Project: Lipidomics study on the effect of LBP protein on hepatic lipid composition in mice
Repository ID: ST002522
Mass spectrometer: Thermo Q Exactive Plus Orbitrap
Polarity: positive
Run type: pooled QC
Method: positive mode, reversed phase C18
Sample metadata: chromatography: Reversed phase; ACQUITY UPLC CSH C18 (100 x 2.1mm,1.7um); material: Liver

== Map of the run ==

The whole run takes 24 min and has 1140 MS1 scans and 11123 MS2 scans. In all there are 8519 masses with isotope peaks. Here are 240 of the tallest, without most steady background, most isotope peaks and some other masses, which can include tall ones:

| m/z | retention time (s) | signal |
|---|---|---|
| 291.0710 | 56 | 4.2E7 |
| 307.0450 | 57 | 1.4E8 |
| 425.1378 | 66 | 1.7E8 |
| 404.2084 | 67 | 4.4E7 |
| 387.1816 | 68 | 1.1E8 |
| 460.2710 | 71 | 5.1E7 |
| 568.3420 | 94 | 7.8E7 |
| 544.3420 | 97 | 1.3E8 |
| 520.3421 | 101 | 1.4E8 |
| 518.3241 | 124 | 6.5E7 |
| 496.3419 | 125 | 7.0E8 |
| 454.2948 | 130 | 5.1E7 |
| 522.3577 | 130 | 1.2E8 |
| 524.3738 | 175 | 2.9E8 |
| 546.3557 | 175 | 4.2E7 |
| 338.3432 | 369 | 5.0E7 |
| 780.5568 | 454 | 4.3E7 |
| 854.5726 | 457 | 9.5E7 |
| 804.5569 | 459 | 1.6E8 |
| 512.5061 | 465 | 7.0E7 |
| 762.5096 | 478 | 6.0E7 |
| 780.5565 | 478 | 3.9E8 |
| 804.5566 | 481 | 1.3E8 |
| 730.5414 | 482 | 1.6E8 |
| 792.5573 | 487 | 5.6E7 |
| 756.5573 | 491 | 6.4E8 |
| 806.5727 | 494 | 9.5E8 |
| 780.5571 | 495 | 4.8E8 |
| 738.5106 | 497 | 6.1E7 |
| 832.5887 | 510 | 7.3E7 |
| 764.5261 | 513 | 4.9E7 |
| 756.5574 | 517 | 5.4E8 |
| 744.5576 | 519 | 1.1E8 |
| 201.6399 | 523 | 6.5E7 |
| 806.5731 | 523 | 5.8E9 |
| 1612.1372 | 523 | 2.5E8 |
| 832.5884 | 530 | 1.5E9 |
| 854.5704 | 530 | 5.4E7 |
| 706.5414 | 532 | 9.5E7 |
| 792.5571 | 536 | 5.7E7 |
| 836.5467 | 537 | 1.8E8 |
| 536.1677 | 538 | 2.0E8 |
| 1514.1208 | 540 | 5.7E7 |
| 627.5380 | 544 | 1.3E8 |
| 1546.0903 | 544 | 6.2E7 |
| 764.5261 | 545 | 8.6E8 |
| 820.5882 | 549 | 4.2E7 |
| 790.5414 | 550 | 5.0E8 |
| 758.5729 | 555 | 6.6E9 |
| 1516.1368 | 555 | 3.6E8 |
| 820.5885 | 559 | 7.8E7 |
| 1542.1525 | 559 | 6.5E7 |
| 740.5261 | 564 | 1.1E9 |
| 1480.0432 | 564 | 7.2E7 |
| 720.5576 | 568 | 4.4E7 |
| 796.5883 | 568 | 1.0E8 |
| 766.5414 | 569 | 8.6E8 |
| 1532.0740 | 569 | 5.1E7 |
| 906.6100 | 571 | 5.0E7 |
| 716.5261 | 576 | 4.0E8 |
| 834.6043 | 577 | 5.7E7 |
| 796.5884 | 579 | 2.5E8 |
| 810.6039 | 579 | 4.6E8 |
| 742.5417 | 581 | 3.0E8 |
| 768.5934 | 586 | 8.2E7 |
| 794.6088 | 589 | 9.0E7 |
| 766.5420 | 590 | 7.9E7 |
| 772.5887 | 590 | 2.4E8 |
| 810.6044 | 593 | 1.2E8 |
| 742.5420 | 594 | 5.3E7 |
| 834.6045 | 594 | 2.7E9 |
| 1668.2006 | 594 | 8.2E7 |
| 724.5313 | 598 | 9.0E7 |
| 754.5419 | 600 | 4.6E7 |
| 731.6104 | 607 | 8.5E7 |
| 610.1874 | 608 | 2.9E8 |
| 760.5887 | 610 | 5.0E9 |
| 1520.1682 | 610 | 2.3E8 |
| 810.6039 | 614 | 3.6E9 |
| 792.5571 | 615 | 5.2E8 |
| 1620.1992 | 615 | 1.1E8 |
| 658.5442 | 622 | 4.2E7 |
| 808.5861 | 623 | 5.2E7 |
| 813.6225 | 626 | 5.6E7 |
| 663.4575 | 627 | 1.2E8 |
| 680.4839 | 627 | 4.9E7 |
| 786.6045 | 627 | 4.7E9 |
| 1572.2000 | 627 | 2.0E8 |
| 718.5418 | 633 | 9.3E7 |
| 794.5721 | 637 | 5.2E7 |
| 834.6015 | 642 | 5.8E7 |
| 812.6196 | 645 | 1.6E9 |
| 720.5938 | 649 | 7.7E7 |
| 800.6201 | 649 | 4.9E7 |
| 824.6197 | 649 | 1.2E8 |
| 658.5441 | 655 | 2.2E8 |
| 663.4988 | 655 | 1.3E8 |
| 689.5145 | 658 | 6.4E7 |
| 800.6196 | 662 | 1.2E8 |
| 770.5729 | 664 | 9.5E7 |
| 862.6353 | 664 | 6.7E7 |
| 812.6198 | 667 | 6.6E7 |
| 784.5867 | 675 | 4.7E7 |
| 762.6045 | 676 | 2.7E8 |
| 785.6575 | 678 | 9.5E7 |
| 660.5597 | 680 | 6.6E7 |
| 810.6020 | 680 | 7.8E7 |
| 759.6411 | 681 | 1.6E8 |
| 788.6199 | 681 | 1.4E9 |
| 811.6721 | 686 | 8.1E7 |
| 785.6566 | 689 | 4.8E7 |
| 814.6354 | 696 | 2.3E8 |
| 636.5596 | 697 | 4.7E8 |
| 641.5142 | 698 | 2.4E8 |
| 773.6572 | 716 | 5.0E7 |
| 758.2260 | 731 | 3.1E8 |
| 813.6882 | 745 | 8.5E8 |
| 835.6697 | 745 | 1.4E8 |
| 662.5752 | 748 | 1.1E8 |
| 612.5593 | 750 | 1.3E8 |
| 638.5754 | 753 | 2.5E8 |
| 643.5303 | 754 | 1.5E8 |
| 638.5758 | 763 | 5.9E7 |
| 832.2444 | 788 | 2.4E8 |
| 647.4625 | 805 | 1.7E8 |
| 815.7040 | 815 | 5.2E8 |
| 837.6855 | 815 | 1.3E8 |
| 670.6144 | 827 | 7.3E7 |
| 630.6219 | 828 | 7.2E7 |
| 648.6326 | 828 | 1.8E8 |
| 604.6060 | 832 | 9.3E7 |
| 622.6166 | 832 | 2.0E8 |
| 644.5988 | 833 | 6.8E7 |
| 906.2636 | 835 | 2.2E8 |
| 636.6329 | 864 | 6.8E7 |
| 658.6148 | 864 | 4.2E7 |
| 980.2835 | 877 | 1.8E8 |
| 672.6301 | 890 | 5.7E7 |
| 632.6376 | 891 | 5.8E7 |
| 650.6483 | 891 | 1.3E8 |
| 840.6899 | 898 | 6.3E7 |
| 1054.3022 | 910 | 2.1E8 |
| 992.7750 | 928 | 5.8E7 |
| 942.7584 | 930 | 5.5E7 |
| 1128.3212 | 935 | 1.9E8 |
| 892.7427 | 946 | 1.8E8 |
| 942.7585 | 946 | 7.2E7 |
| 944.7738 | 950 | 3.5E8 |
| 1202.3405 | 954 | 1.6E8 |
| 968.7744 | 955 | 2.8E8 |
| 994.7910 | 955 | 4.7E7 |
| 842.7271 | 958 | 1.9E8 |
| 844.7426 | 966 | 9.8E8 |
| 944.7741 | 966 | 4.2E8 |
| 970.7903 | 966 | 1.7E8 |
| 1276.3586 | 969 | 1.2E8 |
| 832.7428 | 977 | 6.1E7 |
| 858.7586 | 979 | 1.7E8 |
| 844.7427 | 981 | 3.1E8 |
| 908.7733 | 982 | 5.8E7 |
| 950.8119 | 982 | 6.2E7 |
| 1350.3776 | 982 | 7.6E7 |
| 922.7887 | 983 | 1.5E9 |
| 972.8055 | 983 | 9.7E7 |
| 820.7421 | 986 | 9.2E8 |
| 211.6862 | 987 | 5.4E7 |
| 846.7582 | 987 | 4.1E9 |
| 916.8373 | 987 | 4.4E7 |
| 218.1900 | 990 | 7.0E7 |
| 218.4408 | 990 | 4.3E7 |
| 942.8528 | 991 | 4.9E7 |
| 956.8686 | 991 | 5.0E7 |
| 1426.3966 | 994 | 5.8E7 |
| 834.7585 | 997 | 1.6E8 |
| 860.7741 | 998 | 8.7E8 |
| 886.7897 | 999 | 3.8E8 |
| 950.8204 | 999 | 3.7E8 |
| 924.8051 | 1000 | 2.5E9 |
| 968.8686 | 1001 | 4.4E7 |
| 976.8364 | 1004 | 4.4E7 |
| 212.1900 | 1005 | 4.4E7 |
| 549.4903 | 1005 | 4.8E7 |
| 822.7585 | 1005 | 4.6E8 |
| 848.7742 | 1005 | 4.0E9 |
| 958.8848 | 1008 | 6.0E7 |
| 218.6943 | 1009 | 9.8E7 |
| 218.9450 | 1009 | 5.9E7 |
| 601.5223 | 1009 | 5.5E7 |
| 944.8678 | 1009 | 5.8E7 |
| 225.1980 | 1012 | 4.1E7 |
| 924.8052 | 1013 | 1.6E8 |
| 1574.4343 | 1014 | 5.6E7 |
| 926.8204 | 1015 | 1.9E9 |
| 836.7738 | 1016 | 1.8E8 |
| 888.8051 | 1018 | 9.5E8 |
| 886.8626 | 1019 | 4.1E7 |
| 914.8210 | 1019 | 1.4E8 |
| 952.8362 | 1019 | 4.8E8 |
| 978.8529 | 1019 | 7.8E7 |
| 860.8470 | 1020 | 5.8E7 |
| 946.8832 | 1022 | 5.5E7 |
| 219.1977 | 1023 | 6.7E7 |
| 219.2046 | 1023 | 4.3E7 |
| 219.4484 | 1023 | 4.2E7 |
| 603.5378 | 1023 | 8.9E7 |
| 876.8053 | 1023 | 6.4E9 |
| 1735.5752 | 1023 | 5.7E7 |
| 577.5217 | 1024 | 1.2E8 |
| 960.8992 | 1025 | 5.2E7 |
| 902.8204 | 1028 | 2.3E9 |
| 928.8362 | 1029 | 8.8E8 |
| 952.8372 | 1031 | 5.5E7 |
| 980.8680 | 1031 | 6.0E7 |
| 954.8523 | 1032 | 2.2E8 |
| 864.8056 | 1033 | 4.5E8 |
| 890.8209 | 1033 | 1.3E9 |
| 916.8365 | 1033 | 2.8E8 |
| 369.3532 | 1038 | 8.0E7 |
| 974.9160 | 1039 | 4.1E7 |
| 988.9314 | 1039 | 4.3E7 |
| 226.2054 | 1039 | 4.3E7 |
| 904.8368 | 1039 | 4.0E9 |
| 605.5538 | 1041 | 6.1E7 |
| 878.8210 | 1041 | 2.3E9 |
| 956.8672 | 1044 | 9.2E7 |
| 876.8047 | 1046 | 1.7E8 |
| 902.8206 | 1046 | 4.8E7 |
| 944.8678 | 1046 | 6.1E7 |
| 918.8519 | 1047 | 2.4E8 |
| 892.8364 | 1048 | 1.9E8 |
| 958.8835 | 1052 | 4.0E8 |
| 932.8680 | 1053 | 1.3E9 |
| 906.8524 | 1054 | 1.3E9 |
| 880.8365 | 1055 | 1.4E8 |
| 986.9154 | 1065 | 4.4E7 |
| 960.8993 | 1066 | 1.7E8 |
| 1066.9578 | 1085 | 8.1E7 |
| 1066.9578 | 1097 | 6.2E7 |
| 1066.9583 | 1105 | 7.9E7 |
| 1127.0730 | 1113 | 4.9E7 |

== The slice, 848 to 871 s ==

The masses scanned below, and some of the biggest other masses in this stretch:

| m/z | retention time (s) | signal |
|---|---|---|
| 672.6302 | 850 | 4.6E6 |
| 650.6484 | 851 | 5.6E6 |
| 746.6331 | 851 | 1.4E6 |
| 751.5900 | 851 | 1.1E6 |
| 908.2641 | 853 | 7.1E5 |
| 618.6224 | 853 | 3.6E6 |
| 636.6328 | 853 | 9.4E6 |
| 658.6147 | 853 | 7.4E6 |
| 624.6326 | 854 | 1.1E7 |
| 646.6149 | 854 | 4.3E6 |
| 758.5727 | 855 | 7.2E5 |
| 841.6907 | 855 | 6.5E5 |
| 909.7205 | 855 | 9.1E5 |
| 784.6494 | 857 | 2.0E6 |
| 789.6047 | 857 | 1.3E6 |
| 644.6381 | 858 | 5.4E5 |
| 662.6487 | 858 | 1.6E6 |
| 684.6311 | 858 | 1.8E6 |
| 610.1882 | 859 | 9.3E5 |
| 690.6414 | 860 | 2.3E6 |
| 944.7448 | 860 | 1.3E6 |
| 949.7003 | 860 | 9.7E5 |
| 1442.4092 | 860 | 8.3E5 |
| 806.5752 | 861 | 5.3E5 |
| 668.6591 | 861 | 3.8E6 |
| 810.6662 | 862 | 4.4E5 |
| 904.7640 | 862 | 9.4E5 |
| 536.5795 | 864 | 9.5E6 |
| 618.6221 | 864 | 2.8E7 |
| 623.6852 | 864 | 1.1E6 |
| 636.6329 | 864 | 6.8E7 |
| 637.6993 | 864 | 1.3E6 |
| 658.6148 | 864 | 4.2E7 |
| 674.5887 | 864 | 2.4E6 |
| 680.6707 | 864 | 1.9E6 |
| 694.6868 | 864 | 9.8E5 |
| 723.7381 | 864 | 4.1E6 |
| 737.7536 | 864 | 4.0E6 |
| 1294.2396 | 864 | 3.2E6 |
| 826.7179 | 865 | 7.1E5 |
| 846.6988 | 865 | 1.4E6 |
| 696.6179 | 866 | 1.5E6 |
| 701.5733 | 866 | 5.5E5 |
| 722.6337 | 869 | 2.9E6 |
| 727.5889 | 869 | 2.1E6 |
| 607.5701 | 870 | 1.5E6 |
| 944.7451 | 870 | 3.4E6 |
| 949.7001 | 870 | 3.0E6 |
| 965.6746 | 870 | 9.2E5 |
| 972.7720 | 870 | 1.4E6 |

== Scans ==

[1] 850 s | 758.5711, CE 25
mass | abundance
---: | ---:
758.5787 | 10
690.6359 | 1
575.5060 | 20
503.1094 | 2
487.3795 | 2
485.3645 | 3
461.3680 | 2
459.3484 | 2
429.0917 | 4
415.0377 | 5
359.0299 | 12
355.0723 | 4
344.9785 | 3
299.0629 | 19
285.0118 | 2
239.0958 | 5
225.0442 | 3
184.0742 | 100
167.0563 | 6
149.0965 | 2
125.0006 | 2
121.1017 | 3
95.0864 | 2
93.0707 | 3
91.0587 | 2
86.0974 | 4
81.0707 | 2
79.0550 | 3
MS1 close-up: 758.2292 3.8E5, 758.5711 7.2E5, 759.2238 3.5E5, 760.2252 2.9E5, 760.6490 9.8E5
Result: Level 3: PC 34:2 | C42H80NO8P | [M+H]+. Sum composition; the individual chains are not resolved.
Peak assignments: 184.0742 = C5H15NO4P+ | 575.5060 = C37H67O4+ | 758.5787 = C42H81NO8P+ (precursor)

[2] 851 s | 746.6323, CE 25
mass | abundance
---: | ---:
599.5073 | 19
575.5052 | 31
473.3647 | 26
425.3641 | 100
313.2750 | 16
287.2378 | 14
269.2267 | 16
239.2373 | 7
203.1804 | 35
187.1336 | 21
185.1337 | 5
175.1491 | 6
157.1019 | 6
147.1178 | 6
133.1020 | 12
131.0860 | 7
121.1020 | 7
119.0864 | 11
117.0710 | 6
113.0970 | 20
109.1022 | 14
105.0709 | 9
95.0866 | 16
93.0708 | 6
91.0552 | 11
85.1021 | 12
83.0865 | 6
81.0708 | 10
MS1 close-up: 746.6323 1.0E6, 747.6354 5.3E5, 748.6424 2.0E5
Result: triacylglycerol; TG 43:4; C46H80O6; [M+NH4]+. Sum composition; the individual chains are not resolved.
Peak assignments: 81.0708 = C6H9+ | 83.0865 = C6H11+ | 85.1021 = C6H13+ | 91.0552 = C7H7+ | 93.0708 = C7H9+ | 95.0866 = C7H11+ | 105.0709 = C8H9+ | 109.1022 = C8H13+ | 113.0970 = C7H13O+ | 117.0710 = C9H9+ | 119.0864 = C9H11+ | 121.1020 = C9H13+ | 131.0860 = C10H11+ | 133.1020 = C10H13+ | 147.1178 = C11H15+ | 157.1019 = C12H13+ | 175.1491 = C13H19+ | 185.1337 = C14H17+ | 187.1336 = C10H19O3+ | 203.1804 = C15H23+ | 473.3647 = C30H49O4+ | 599.5073 = C39H67O4+

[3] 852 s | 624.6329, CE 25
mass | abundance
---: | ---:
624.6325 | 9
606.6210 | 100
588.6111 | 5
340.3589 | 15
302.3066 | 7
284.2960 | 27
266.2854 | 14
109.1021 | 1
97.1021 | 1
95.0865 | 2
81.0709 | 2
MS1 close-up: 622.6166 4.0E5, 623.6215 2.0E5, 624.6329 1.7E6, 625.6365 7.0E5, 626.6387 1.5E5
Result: Lipid Cer 40:0;O2 (C40H81NO3, [M+H]+), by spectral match.
Peak assignments: 95.0865 = C7H11+ | 97.1021 = C7H13+ | 109.1021 = C8H13+ | 266.2854 = C18H36N+ | 340.3589 = C22H46NO+ | 588.6111 = C40H78NO+ (loss of 2 H2O) | 606.6210 = C40H80NO2+ (loss of H2O) | 624.6325 = C40H82NO3+ (precursor)

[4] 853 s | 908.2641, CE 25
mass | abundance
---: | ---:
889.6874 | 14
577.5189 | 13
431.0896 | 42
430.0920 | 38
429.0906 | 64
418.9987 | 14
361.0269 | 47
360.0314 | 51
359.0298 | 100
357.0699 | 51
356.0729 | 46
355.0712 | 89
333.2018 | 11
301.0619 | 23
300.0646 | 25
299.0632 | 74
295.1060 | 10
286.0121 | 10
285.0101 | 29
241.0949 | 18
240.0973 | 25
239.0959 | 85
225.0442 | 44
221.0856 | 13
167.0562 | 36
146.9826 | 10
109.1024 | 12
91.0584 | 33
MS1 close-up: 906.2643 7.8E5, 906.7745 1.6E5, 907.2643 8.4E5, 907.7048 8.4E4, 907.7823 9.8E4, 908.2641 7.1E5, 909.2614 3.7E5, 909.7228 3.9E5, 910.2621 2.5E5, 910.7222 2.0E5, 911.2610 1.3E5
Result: Reads as siloxane background ion. (p = 0.95)

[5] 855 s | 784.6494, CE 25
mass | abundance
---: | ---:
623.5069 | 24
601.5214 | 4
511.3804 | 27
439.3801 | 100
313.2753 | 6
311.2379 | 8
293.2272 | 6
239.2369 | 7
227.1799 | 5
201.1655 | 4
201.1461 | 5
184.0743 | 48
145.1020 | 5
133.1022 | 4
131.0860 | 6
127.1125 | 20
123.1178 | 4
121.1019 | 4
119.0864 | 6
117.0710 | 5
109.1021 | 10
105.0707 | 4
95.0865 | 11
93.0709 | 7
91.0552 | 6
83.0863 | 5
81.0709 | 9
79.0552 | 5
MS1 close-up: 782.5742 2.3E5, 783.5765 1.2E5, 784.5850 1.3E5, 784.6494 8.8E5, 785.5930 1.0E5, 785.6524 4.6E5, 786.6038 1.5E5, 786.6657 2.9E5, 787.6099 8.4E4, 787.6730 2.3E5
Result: Level 3: TG 46:6 | C49H82O6 | [M+NH4]+. Only the total of carbons and double bonds is known.
Peak assignments: 79.0552 = C6H7+ | 81.0709 = C6H9+ | 83.0863 = C6H11+ | 91.0552 = C7H7+ | 93.0709 = C7H9+ | 95.0865 = C7H11+ | 105.0707 = C8H9+ | 109.1021 = C8H13+ | 117.0710 = C9H9+ | 119.0864 = C9H11+ | 121.1019 = C9H13+ | 123.1178 = C9H15+ | 127.1125 = C8H15O+ | 131.0860 = C10H11+ | 133.1022 = C10H13+ | 145.1020 = C11H13+ | 201.1655 = C15H21+ | 313.2753 = C19H37O3+ | 439.3801 = C27H51O4+ | 511.3804 = C33H51O4+ | 623.5069 = C41H67O4+

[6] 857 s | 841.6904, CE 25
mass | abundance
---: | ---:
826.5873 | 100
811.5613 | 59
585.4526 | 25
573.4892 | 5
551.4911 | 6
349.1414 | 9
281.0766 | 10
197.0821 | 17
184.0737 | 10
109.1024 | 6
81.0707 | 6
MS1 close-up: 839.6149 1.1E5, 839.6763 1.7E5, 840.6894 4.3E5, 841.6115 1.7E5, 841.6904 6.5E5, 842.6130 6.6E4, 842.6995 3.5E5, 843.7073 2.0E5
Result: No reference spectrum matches. No confident formula. By mass alone: 109.1024 C8H13+, 81.0707 C6H9+.

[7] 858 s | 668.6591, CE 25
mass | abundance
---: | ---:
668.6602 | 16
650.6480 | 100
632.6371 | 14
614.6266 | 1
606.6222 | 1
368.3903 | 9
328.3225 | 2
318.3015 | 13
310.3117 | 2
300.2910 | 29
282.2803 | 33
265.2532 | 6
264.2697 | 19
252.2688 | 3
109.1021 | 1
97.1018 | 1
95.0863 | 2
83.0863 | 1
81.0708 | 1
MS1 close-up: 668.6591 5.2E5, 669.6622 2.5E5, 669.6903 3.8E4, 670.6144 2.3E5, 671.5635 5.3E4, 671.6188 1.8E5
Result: Likely formula C42H85NO4 ([M+H]+, ion C42H86NO4+). (p = 0.96).
Peak assignments: 632.6371 = C42H82NO2+ (loss of 2 H2O) | 650.6480 = C42H84NO3+ (loss of H2O) | 668.6602 = C42H86NO4+ (precursor)

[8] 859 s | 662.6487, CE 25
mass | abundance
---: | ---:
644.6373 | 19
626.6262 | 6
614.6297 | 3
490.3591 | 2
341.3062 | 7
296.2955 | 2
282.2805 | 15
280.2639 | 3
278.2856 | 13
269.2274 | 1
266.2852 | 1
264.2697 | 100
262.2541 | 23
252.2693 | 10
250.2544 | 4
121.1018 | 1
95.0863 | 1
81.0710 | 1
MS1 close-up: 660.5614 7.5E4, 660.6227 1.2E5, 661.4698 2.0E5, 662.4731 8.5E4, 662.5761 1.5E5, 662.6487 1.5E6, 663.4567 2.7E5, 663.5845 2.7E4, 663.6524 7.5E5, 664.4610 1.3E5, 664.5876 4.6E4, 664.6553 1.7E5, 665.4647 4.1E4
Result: Lipid: Cer 18:1;O2/25:1 (C43H83NO3, [M+H]+). Double-bond positions are not determined.
Peak assignments: 262.2541 = C18H32N+ | 264.2697 = C18H34N+ | 278.2856 = C19H36N+ | 282.2805 = C18H36NO+ | 626.6262 = C43H80NO+ (loss of 2 H2O) | 644.6373 = C43H82NO2+ (loss of H2O)

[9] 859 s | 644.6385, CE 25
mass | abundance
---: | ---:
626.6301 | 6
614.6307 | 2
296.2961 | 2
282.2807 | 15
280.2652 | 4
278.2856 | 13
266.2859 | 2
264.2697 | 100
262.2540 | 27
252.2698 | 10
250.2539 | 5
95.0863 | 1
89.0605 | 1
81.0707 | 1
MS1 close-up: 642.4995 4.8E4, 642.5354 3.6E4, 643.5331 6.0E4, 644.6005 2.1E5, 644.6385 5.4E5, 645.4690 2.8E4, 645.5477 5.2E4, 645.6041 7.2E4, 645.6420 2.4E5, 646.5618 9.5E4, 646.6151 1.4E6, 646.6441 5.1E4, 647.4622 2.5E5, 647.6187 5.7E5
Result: Elutes with scan 8, and the two masses fit one molecule, C43H83NO3, as [M+H]+ there and [M+H-H2O]+ here. So this ion is probably C43H82NO2+.
Peak assignments: 252.2698 = C17H34N+ | 264.2697 = C18H34N+ | 278.2856 = C19H36N+ | 282.2807 = C18H36NO+ | 626.6301 = C43H80NO+ (loss of H2O)

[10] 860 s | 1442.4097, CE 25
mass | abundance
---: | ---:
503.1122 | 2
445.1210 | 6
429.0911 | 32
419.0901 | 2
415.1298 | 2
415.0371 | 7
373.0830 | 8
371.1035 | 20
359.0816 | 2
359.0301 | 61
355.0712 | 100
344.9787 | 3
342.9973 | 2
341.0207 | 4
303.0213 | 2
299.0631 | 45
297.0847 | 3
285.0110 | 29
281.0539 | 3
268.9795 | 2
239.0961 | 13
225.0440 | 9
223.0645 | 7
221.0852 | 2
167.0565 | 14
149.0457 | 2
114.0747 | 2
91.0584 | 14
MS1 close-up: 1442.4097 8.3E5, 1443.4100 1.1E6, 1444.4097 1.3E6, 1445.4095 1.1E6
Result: Reads as siloxane background ion. (p = 0.95)

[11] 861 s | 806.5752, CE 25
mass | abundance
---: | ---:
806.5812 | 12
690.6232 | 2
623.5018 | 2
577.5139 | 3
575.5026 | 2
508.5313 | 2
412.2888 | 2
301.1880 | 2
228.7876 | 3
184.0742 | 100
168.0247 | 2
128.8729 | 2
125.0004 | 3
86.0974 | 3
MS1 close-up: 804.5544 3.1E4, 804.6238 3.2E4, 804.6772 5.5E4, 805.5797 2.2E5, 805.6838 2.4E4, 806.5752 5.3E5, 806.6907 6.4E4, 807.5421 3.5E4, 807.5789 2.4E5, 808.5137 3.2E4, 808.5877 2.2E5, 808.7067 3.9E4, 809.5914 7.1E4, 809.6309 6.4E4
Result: [M+H]+ of PC 38:6, C46H80NO8P (rule-based lipid annotation). Sum composition; the individual chains are not resolved.
Peak assignments: 184.0742 = C5H15NO4P+ | 806.5812 = C46H81NO8P+ (precursor)

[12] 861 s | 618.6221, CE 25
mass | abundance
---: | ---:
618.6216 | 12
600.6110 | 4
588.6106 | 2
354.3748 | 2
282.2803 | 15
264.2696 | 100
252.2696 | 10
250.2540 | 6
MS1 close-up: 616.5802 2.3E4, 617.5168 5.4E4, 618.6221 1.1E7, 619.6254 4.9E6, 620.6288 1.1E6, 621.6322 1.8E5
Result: The ion is C41H80NO2+.

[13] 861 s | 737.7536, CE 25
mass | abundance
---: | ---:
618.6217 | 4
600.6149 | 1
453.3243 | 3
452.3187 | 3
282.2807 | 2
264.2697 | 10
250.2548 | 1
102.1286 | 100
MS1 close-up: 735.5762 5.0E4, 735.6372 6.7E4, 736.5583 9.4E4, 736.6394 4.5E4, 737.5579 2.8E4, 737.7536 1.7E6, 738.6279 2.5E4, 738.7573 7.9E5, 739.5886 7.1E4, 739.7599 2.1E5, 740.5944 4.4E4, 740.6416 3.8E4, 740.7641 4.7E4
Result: Best formula C47H96N2O3 as [M+H]+; not identified further.
Peak assignments: 102.1286 = C6H16N+ | 264.2697 = C18H34N+

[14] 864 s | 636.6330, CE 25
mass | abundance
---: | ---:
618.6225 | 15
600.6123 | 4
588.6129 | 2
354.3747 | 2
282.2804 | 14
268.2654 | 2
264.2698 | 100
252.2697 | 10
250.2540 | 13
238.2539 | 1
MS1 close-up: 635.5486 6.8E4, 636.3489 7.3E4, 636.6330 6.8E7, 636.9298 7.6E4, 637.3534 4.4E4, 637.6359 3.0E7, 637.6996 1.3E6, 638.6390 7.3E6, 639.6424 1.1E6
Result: Lipid: Cer 18:1;O2/23:0 (C41H81NO3, [M+H]+). Double-bond positions are not determined.
Peak assignments: 250.2540 = C17H32N+ | 264.2698 = C18H34N+ | 282.2804 = C18H36NO+ | 600.6123 = C41H78NO+ (loss of 2 H2O) | 618.6225 = C41H80NO2+ (loss of H2O)

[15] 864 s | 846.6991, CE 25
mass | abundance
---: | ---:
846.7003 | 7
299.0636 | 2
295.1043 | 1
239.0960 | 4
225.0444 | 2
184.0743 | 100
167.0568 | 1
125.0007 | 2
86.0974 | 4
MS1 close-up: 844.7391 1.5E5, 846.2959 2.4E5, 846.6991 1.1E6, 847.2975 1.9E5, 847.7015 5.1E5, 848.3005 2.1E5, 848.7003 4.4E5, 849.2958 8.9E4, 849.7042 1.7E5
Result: Level 3: PC 40:0 | C48H96NO8P | [M+H]+. Sum composition; the individual chains are not resolved.
Peak assignments: 86.0974 = C5H12N+ | 184.0743 = C5H15NO4P+ | 846.7003 = C48H97NO8P+ (precursor)

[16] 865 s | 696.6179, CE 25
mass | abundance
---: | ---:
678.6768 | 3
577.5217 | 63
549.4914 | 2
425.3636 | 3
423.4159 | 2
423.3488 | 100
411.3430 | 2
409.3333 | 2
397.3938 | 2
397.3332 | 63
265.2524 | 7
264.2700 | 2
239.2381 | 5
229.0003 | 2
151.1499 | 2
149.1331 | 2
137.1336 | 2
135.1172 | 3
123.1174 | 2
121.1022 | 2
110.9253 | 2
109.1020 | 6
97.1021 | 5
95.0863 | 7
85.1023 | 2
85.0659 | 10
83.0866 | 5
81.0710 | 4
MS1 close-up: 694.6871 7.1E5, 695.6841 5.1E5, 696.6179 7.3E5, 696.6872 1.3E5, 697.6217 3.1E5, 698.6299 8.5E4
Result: Likely formula C42H78O6 ([M+NH4]+, ion C42H82NO6+). (p = 0.97).
Peak assignments: 81.0710 = C6H9+ | 83.0866 = C6H11+ | 85.0659 = C5H9O+ | 95.0863 = C7H11+ | 97.1021 = C7H13+ | 109.1020 = C8H13+ | 239.2381 = C16H31O+ | 397.3332 = C24H45O4+ | 423.3488 = C26H47O4+ | 577.5217 = C37H69O4+

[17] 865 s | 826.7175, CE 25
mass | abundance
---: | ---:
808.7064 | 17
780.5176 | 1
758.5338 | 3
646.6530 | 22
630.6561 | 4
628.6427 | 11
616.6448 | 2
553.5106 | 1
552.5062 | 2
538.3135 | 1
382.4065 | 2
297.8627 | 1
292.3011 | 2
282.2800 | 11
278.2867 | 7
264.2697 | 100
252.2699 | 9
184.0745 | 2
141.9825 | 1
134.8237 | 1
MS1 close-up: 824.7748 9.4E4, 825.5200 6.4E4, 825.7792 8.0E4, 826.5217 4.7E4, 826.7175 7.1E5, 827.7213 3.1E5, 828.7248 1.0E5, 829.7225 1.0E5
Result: Lipid: HexCer 18:1;O2/25:0 (C49H95NO8, [M+H]+). Double-bond positions are not determined.
Peak assignments: 252.2699 = C17H34N+ | 278.2867 = C19H36N+ | 628.6427 = C43H82NO+ | 646.6530 = C43H84NO2+ | 808.7064 = C49H94NO7+ (loss of H2O)

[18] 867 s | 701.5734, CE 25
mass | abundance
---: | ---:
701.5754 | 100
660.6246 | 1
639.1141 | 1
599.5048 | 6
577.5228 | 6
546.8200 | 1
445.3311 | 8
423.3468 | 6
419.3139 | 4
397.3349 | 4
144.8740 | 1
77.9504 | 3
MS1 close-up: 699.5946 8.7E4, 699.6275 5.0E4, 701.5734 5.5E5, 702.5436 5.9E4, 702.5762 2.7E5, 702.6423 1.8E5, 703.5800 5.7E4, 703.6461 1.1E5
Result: Appears at about the same time as scan 16, and the two masses fit one molecule, C42H78O6, as [M+NH4]+ there and [M+Na]+ here. So this ion is probably C42H78NaO6+.
Peak assignments: 397.3349 = C24H45O4+ | 423.3468 = C24H48NaO4+ | 445.3311 = C26H46NaO4+ | 599.5048 = C37H68NaO4+ | 701.5754 = C42H78NaO6+ (precursor)

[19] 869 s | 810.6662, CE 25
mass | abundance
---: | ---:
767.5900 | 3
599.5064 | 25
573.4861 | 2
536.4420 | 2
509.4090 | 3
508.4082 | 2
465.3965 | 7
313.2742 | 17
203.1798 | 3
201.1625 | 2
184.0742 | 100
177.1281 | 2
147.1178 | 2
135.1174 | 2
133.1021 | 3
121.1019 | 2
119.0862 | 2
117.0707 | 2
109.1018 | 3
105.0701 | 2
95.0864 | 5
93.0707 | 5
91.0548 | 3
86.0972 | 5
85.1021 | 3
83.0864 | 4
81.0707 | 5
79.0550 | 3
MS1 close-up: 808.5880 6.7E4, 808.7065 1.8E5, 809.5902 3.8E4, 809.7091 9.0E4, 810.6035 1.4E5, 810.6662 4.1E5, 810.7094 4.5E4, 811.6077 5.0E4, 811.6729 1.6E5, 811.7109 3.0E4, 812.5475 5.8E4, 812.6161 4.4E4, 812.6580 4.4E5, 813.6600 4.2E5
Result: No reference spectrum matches. No confident formula. By mass alone: 95.0864 C7H11+, 81.0707 C6H9+.

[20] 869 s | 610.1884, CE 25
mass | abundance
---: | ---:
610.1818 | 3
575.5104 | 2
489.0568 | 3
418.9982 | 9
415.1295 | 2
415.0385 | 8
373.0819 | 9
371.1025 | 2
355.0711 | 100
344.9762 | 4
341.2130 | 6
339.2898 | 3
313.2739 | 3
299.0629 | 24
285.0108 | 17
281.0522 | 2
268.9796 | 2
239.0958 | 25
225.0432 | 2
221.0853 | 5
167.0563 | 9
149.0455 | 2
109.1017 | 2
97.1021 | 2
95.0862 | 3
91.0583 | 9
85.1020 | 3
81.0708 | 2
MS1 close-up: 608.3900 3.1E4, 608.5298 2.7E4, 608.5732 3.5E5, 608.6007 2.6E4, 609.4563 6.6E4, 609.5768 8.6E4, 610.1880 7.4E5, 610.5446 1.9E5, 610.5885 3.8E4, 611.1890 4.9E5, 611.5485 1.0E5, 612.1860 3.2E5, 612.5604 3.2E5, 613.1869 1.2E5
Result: Reads as siloxane background ion. (p = 0.95)

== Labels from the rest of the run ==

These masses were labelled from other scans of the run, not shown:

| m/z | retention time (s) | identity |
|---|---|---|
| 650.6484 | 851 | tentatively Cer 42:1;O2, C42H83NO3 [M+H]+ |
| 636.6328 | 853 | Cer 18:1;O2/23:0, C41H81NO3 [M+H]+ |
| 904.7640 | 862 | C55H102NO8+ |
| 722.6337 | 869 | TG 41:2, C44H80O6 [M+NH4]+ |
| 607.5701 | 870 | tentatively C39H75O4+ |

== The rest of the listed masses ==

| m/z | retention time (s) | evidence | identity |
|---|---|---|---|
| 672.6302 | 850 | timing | probably [M+Na]+ of the molecule that gives 650.6484 (tentatively Cer 42:1;O2) |
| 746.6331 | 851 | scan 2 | TG 43:4, C46H80O6 [M+NH4]+ |
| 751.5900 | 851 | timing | probably [M+Na]+ of the molecule that gives 746.6331 (TG 43:4) |
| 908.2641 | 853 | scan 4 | probably a siloxane background ion |
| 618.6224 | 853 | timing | probably [M+H-H2O]+ of the molecule that gives 636.6328 (Cer 18:1;O2/23:0) |
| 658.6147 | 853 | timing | probably [M+Na]+ of the molecule that gives 636.6328 (Cer 18:1;O2/23:0) |
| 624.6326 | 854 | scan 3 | putatively Cer 40:0;O2, C40H81NO3 [M+H]+ |
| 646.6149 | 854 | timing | probably [M+Na]+ of the molecule that gives 624.6326 (putatively Cer 40:0;O2) |
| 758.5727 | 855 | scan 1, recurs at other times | PC 34:2, C42H80NO8P [M+H]+ (perhaps background, or a peak's tail) |
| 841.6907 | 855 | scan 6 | unknown |
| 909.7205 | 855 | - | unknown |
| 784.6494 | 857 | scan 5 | TG 46:6, C49H82O6 [M+NH4]+ |
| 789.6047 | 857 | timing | probably [M+Na]+ of the molecule that gives 784.6494 (TG 46:6) |
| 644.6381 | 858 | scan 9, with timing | probably [M+H-H2O]+ of the molecule that gives 662.6487 (Cer 18:1;O2/25:1) |
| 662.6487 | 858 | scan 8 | Cer 18:1;O2/25:1, C43H83NO3 [M+H]+ |
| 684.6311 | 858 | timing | probably [M+Na]+ of the molecule that gives 662.6487 (Cer 18:1;O2/25:1) |
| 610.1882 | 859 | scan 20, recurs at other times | probably a siloxane background ion (perhaps background, or a peak's tail) |
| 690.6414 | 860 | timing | probably [M+Na]+ of the molecule that gives 668.6591 (C42H85NO4) |
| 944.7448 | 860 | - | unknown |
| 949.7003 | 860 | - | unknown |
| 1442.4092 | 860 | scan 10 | probably a siloxane background ion |
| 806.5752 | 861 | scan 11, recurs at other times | PC 38:6, C46H80NO8P [M+H]+ (perhaps background, or a peak's tail) |
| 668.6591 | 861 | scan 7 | probably C42H85NO4 [M+H]+ |
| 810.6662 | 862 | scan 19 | unknown |
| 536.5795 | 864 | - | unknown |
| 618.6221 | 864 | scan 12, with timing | probably [M+H-H2O]+ of the molecule that gives 636.6329 (Cer 18:1;O2/23:0) |
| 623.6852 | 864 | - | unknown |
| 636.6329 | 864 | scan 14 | Cer 18:1;O2/23:0, C41H81NO3 [M+H]+ |
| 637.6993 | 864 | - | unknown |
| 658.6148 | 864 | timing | probably [M+Na]+ of the molecule that gives 636.6329 (Cer 18:1;O2/23:0) |
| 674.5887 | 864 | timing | probably [M+K]+ of the molecule that gives 636.6329 (Cer 18:1;O2/23:0) |
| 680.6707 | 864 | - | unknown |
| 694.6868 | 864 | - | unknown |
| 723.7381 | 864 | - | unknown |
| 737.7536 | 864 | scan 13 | probably C47H96N2O3 [M+H]+ |
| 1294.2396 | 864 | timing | probably [2M+Na]+ of the molecule that gives 636.6329 (Cer 18:1;O2/23:0) |
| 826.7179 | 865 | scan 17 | HexCer 18:1;O2/25:0, C49H95NO8 [M+H]+ |
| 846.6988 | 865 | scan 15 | PC 40:0, C48H96NO8P [M+H]+ |
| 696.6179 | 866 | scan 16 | probably C42H78O6 [M+NH4]+ |
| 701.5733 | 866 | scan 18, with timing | probably [M+Na]+ of the molecule that gives 696.6179 (C42H78O6) |
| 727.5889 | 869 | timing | probably [M+Na]+ of the molecule that gives 722.6337 (TG 41:2) |
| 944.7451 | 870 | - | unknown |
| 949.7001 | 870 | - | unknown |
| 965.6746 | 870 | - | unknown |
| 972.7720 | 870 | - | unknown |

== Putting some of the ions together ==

- At 851 s, 2 masses probably come from one molecule, TG 43:4 (C46H80O6): 746.6331 [M+NH4]+ and 751.5900 [M+Na]+.
- At 851 s, 2 masses probably come from one molecule, tentatively Cer 42:1;O2 (C42H83NO3): 650.6484 [M+H]+ and 672.6302 [M+Na]+.
- At 853 s, 3 masses probably come from one molecule, Cer 18:1;O2/23:0 (C41H81NO3): 636.6328 [M+H]+, 658.6147 [M+Na]+ and 618.6224 [M+H-H2O]+.
- At 854 s, 2 masses probably come from one molecule, putatively Cer 40:0;O2 (C40H81NO3): 624.6326 [M+H]+ and 646.6149 [M+Na]+.
- At 857 s, 2 masses probably come from one molecule, TG 46:6 (C49H82O6): 784.6494 [M+NH4]+ and 789.6047 [M+Na]+.
- At 858 s, 3 masses probably come from one molecule, Cer 18:1;O2/25:1 (C43H83NO3): 662.6487 [M+H]+, 684.6311 [M+Na]+ and 644.6381 [M+H-H2O]+.
- At 861 s, 2 masses probably come from one molecule, C42H85NO4: 668.6591 [M+H]+ and 690.6414 [M+Na]+.
- At 864 s, 5 masses probably come from one molecule, Cer 18:1;O2/23:0 (C41H81NO3): 636.6329 [M+H]+, 658.6148 [M+Na]+, 674.5887 [M+K]+, 618.6221 [M+H-H2O]+ and 1294.2396 [2M+Na]+.
- At 866 s, 2 masses probably come from one molecule, C42H78O6: 696.6179 [M+NH4]+ and 701.5733 [M+Na]+.
- At 869 s, 2 masses probably come from one molecule, TG 41:2 (C44H80O6): 722.6337 [M+NH4]+ and 727.5889 [M+Na]+.